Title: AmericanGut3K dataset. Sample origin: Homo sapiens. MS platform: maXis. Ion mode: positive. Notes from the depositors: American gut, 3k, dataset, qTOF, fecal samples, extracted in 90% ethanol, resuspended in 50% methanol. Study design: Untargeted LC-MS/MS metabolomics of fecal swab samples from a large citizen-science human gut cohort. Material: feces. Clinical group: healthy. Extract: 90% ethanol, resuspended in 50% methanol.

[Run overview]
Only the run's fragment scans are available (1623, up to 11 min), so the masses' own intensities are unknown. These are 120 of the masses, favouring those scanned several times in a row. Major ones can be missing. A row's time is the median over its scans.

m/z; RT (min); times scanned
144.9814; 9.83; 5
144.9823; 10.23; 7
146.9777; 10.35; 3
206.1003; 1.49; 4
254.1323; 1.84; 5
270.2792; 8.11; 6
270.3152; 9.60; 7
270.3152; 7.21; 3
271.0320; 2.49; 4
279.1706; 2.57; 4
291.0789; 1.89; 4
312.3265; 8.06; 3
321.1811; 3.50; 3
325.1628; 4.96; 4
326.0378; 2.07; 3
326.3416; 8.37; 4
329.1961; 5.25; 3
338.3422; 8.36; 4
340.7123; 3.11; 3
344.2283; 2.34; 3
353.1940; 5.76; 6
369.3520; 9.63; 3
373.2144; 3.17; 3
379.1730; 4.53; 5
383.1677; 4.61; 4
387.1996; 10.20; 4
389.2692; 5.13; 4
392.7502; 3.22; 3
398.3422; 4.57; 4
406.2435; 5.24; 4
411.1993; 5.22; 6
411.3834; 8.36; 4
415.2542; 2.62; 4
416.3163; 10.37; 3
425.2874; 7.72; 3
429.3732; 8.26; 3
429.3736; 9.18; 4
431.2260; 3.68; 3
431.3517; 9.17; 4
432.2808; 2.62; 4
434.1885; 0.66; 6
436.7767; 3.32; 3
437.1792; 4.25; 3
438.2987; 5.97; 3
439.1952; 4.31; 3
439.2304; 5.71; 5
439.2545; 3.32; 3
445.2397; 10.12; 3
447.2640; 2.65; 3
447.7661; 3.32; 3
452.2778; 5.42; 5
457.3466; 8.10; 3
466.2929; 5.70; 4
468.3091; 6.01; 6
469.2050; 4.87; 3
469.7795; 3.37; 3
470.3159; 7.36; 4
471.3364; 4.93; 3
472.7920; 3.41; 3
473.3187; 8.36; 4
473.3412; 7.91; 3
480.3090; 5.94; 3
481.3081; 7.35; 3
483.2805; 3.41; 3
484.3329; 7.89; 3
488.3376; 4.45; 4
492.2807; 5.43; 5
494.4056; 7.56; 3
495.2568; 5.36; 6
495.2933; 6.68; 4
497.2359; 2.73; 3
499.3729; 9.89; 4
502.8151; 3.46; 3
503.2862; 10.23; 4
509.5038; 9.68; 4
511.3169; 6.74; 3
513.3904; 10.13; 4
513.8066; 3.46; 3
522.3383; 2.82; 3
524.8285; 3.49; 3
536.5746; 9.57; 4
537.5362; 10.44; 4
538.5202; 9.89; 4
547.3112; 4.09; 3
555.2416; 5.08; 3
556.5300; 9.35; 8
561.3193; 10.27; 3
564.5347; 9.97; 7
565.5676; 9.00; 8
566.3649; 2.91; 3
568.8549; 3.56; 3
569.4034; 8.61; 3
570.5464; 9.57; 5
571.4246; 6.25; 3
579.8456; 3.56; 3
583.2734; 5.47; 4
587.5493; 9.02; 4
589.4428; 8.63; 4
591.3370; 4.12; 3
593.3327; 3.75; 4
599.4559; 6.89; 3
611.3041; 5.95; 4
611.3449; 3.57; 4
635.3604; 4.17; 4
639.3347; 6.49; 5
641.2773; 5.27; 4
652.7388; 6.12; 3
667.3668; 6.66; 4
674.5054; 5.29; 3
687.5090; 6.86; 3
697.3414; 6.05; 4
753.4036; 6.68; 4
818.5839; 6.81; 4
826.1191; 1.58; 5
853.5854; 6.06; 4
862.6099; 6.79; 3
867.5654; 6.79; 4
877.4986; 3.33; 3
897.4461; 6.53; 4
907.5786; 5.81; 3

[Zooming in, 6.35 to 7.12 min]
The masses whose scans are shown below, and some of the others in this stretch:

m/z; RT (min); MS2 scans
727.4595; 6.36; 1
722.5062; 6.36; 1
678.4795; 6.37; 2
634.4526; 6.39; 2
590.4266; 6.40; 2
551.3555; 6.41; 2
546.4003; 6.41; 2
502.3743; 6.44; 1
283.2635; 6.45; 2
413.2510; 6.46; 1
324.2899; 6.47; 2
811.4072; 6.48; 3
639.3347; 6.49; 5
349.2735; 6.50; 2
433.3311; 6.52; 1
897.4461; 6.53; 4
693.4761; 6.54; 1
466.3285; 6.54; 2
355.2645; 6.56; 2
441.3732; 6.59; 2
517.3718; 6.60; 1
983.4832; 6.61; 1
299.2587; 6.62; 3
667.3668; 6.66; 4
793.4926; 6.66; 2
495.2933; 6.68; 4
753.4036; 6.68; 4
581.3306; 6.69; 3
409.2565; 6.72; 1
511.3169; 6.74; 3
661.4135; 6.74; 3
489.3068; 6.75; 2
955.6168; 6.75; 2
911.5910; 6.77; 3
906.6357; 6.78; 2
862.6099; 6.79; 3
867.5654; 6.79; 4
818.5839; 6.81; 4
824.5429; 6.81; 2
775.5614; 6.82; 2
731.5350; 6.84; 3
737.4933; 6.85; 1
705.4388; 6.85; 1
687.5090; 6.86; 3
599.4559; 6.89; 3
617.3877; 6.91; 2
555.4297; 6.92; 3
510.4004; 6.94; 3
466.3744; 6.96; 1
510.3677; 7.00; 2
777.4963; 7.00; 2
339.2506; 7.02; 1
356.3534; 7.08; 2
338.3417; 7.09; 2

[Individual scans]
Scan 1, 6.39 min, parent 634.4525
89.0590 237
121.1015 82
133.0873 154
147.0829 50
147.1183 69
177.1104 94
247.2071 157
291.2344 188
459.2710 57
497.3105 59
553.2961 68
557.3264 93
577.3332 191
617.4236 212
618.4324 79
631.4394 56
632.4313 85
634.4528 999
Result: Composition C33H64NO10+; not identified further.

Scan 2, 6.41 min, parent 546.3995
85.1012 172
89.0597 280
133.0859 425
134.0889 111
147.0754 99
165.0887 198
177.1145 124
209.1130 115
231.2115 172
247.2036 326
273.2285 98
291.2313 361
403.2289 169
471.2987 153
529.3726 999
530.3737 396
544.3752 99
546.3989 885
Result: Ion C29H56NO8+, likely [M+NH4]+ of C29H52O8; structure open. Estimated probability 0.85.
Candidates for C29H52O8 [M+NH4]+, with the chance of each:
- CCCCCCC(C)(C)c1ccc(OCCOCCOCCOCCOCCOCCOCCO)cc1 0.21
- CCCCCCCCCc1ccc(OCCOCCOCCOCCOCCOCCOCCO)cc1 0.12
- something else 0.67
Fragment ions:
- 85.1012 C6H13+
- 231.2115 C17H27+
- 247.2036 C17H27O+
- 291.2313 C19H31O2+
- 529.3726 C29H53O8+
- 546.3989 C29H56NO8+ (precursor)

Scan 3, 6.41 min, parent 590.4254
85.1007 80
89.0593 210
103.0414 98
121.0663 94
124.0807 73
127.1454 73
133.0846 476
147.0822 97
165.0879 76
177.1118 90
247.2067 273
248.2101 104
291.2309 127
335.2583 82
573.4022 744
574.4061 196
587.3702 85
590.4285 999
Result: Ion C31H60NO9+, likely [M+NH4]+ of C31H56O9; structure open. Estimated probability 0.75.
Candidates for C31H56O9 [M+NH4]+, with the chance of each:
- CCCCCCC(C)(C)c1ccc(OCCOCCOCCOCCOCCOCCOCCOCCO)cc1 0.19
- CCCCCCCCCc1ccc(OCCOCCOCCOCCOCCOCCOCCOCCO)cc1 0.18
- something else 0.63
Fragment ions:
- 85.1007 C6H13+
- 247.2067 C17H27O+
- 291.2309 C19H31O2+
- 573.4022 C31H57O9+
- 590.4285 C31H60NO9+ (precursor)

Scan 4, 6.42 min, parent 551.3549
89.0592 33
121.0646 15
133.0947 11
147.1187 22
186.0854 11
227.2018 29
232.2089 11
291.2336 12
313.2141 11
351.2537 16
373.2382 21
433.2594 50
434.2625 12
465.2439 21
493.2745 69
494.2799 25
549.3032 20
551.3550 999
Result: Elutes with scan 2, and the two masses fit one molecule, C29H52O8, as [M+NH4]+ there and [M+Na]+ here. Without that clue: Ion formula probably C31H51O8+. A better scan would help confirm this.

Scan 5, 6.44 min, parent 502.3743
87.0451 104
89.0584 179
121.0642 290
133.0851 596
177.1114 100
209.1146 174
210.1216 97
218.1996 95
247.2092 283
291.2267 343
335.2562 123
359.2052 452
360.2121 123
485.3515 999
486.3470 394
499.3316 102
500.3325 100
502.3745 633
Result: Ion formula probably C27H52NO7+. A better scan would help confirm this.

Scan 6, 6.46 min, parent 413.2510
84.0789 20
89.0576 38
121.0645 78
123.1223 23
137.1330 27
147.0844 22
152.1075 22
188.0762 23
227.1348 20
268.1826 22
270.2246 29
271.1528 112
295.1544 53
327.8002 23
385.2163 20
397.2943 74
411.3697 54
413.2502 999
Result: Low-mass fragments fit 152.1075 C9H14NO+, 137.1330 C10H17+.

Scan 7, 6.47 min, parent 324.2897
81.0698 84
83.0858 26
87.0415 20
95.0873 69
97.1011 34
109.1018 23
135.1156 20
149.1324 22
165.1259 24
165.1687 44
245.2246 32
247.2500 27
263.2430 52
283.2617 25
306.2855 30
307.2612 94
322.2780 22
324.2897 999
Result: Ion C20H38NO2+, likely [M+H]+ of C20H37NO2; structure open.

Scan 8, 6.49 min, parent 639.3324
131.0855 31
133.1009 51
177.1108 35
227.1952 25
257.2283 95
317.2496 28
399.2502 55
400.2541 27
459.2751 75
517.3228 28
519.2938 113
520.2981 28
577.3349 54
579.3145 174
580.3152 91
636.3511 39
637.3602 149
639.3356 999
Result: Ion formula probably C31H52NaO12+. A better scan would help confirm this.

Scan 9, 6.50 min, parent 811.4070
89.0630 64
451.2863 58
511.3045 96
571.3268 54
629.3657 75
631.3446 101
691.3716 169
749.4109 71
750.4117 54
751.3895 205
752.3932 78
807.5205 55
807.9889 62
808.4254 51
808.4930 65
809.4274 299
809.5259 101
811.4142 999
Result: Ion formula probably C41H63O16+. A better scan would help confirm this. Estimated probability 0.77.
Candidates for C41H62O16 [M+H]+, with the chance of each:
- CCOCC1C2(C)CCC3C(C)(C(OC(C)=O)C(OC(C)=O)C4(C)C3(O)CC(C)C3OC34C(=O)OC)C2C(OC(C)=O)C(OC(C)=O)C1(COC)C(C)OC(C)=O 0.08
- CCOCC1(C(C)OC(C)=O)C(OC(C)=O)C(OC(C)=O)C2C(C)(CCC3C2(C)C(OC(C)=O)C(OC(C)=O)C2(C)C3(O)CC(C)C3OC32C(=O)OC)C1COC 0.07
- something else 0.85
Fragment ions:
- 451.2863 C22H43O9+
- 511.3045 C31H43O6+
- 571.3268 C33H47O8+
- 629.3657 C36H53O9+
- 631.3446 C35H51O10+
- 691.3716 C37H55O12+
- 749.4109 C40H61O13+
- 751.3895 C39H59O14+
- 811.4142 C41H63O16+ (precursor)

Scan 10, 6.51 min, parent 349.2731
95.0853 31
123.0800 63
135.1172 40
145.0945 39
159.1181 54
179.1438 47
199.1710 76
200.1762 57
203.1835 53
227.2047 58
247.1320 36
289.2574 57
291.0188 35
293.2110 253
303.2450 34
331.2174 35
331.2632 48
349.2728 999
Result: Ion formula probably C22H37O3+. Estimated probability 0.82.
Fragment ions:
- 95.0853 C7H11+
- 123.0800 C8H11O+
- 135.1172 C10H15+
- 179.1438 C12H19O+
- 293.2110 C18H29O3+
- 331.2632 C22H35O2+
- 349.2728 C22H37O3+ (precursor)

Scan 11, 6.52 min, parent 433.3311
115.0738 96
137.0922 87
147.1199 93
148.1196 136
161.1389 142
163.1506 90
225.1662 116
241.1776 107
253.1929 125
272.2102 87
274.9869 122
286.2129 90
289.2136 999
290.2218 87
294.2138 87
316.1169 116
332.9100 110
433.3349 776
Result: Low-mass fragments fit 161.1389 C6H17N4O+.

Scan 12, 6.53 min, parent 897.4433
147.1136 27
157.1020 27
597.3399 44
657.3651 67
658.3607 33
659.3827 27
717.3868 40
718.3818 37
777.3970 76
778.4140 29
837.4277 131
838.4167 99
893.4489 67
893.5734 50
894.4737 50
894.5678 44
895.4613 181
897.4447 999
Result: Ion formula probably C43H70NaO18+. A better scan would help confirm this.

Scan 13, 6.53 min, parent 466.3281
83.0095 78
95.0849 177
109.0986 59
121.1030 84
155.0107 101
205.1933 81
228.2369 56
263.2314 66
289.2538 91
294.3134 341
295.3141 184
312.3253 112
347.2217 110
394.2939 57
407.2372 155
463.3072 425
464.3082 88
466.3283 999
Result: Ion formula probably C23H49NO6P+.

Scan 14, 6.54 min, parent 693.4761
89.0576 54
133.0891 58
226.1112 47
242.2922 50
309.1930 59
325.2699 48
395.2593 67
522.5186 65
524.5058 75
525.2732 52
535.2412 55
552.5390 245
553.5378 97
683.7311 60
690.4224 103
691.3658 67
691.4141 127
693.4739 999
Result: Ion formula probably C36H69O12+. A better scan would help confirm this.

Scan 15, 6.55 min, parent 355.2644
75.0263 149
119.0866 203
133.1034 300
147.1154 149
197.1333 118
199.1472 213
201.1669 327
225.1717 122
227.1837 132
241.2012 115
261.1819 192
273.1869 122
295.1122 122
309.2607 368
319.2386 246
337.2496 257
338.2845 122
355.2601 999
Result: Ion formula probably C24H35O2+. A better scan would help confirm this.

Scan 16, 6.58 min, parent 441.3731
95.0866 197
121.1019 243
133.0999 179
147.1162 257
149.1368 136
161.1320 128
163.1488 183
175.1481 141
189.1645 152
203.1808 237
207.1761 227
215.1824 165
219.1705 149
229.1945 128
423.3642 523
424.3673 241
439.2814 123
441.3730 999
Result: Composition C30H49O2+; not identified further.

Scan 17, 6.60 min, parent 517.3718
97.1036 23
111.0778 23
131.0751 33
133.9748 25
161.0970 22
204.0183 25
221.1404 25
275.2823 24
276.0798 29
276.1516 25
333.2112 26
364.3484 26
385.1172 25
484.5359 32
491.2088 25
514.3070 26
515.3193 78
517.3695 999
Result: Ion formula probably C28H53O8+. A better scan would help confirm this.

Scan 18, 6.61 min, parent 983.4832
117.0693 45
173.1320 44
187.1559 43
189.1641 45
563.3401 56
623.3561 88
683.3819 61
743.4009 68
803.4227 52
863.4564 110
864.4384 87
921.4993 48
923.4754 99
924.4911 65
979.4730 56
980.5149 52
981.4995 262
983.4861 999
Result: Ion formula probably C47H76NaO20+. A better scan would help confirm this. Estimated probability 0.79.
Fragment ions:
- 117.0693 C9H9+
- 173.1320 C13H17+
- 189.1641 C14H21+
- 864.4384 C41H68O19+•
- 983.4861 C47H76NaO20+ (precursor)

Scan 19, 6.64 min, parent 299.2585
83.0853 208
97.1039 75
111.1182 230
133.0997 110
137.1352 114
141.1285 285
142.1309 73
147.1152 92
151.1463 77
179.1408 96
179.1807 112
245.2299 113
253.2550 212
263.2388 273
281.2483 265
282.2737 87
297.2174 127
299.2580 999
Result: Ion formula probably C18H35O3+. A better scan would help confirm this.

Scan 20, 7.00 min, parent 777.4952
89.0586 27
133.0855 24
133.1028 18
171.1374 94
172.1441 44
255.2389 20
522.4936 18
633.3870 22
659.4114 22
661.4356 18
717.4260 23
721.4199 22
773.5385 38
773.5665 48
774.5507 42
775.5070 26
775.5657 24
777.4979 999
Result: Ion formula probably C38H74NaO14+. A better scan would help confirm this.

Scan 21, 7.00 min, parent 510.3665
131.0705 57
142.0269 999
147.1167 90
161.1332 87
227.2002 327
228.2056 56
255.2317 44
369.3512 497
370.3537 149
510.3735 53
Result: [M+H]+ of C29H52NO4P; a weak lead is CC(C)CCCC(C)C1CCC2C3CC=C4CC(OP(=O)(O)OCCN)CCC4(C)C3CCC12C or something close to it. Estimated probability 0.52.
Candidates for C29H52NO4P [M+H]+, with the chance of each:
- CC(C)CCCC(C)C1CCC2C3CC=C4CC(OP(=O)(O)OCCN)CCC4(C)C3CCC12C 0.17
- something else 0.83
Fragment ions:
- 142.0269 C2H9NO4P+
- 147.1167 C11H15+
- 369.3512 C27H45+
- 510.3735 C29H53NO4P+ (precursor)

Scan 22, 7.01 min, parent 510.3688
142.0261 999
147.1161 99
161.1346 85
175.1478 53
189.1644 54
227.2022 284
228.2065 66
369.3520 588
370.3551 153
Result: Level 3: C29H52NO4P | [M+H]+ | C1CC2C(CC=C3CC(OP(=O)(O)OCCN)CCC32C)C2CCC(C(C)CCCC(C)C)C12C or isomer.
Fragment ions:
- 142.0261 C2H9NO4P+
- 147.1161 C11H15+
- 175.1478 C13H19+
- 189.1644 C14H21+
- 369.3520 C27H45+

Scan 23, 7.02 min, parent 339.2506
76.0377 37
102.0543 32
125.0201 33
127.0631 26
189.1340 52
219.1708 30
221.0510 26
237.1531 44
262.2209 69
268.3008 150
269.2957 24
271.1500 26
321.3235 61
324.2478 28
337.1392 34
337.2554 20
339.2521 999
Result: Ion formula probably C20H35O4+. A better scan would help confirm this.

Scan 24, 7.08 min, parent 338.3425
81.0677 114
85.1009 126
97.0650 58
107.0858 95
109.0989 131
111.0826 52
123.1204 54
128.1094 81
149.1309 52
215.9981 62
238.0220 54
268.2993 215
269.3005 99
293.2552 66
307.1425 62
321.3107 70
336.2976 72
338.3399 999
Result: Ion formula probably C22H44NO+.

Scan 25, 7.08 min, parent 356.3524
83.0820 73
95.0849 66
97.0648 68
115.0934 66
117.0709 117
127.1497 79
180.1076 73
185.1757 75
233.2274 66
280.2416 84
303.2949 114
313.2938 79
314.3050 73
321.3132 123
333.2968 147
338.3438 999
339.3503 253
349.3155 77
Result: Composition C22H46NO2+; not identified further. A better scan would help confirm this.

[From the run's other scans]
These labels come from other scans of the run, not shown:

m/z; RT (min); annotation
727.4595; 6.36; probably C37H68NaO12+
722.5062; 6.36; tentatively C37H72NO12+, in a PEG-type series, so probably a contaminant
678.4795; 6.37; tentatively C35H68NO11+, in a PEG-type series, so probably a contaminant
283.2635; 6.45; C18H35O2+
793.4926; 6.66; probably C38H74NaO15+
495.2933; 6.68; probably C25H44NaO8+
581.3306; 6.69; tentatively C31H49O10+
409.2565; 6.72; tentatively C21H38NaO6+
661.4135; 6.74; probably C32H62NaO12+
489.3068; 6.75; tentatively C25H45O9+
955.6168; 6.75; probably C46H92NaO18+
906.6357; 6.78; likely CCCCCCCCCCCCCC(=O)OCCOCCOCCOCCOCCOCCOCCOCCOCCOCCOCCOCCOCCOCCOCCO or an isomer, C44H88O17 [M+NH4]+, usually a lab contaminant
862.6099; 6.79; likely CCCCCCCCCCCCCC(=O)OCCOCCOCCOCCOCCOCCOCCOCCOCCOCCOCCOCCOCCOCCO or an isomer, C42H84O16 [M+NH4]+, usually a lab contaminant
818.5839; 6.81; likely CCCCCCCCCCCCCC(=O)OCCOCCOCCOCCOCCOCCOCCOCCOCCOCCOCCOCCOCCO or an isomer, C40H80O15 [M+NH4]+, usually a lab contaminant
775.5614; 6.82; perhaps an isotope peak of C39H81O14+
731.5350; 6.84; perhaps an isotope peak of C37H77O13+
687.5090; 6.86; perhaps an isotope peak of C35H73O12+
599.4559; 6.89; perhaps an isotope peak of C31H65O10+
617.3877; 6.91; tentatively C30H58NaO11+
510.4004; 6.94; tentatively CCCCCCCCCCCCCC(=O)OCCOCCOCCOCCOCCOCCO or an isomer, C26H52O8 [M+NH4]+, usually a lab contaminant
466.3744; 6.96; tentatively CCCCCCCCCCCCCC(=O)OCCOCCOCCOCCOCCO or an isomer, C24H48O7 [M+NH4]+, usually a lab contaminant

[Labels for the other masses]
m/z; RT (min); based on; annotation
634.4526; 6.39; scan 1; probably C33H64NO10+, in a PEG-type series, so probably a contaminant
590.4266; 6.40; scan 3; probably C31H56O9 [M+NH4]+, in a PEG-type series, so probably a contaminant
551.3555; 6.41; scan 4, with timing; tentatively C31H51O8+, though it may just be [M+Na]+ of the molecule that gives 546.4003 (C29H52O8)
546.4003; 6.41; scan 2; probably C29H52O8 [M+NH4]+, in a PEG-type series, so probably a contaminant
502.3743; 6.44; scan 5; tentatively C27H52NO7+, in a PEG-type series, so probably a contaminant
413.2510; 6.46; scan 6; no label
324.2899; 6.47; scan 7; probably C20H37NO2 [M+H]+
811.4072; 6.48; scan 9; tentatively C41H63O16+
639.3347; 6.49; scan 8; tentatively C31H52NaO12+
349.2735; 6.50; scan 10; tentatively C22H37O3+
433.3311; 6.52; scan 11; no label
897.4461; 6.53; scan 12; tentatively C43H70NaO18+
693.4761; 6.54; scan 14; tentatively C36H69O12+
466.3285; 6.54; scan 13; tentatively C23H49NO6P+
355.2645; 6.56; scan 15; tentatively C24H35O2+
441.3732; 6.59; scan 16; probably C30H49O2+
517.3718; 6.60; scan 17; tentatively C28H53O8+
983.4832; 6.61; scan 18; tentatively C47H76NaO20+
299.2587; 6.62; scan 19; tentatively C18H35O3+
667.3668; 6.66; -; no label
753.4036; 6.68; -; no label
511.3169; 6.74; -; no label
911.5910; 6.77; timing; probably [M+Na]+ of the molecule that gives 906.6357 (C44H88O17), usually a lab contaminant
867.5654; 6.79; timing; probably [M+Na]+ of the molecule that gives 862.6099 (C42H84O16), usually a lab contaminant
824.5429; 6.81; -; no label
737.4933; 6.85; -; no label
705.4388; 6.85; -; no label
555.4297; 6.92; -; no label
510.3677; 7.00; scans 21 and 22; tentatively CC(C)CCCC(C)C1CCC2C3CC=C4CC(OP(=O)(O)OCCN)CCC4(C)C3CCC12C or an isomer, C29H52NO4P [M+H]+
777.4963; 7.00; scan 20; tentatively C38H74NaO14+
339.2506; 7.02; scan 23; tentatively C20H35O4+
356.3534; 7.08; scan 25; probably C22H46NO2+
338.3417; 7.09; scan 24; tentatively C22H44NO+

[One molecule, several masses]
- At 6.78 min, 2 masses probably come from one molecule, likely CCCCCCCCCCCCCC(=O)OCCOCCOCCOCCOCCOCCOCCOCCOCCOCCOCCOCCOCCOCCOCCO or an isomer (C44H88O17), usually a lab contaminant: 906.6357 [M+NH4]+ and 911.5910 [M+Na]+.
- At 6.79 min, 2 masses probably come from one molecule, likely CCCCCCCCCCCCCC(=O)OCCOCCOCCOCCOCCOCCOCCOCCOCCOCCOCCOCCOCCOCCO or an isomer (C42H84O16), usually a lab contaminant: 862.6099 [M+NH4]+ and 867.5654 [M+Na]+.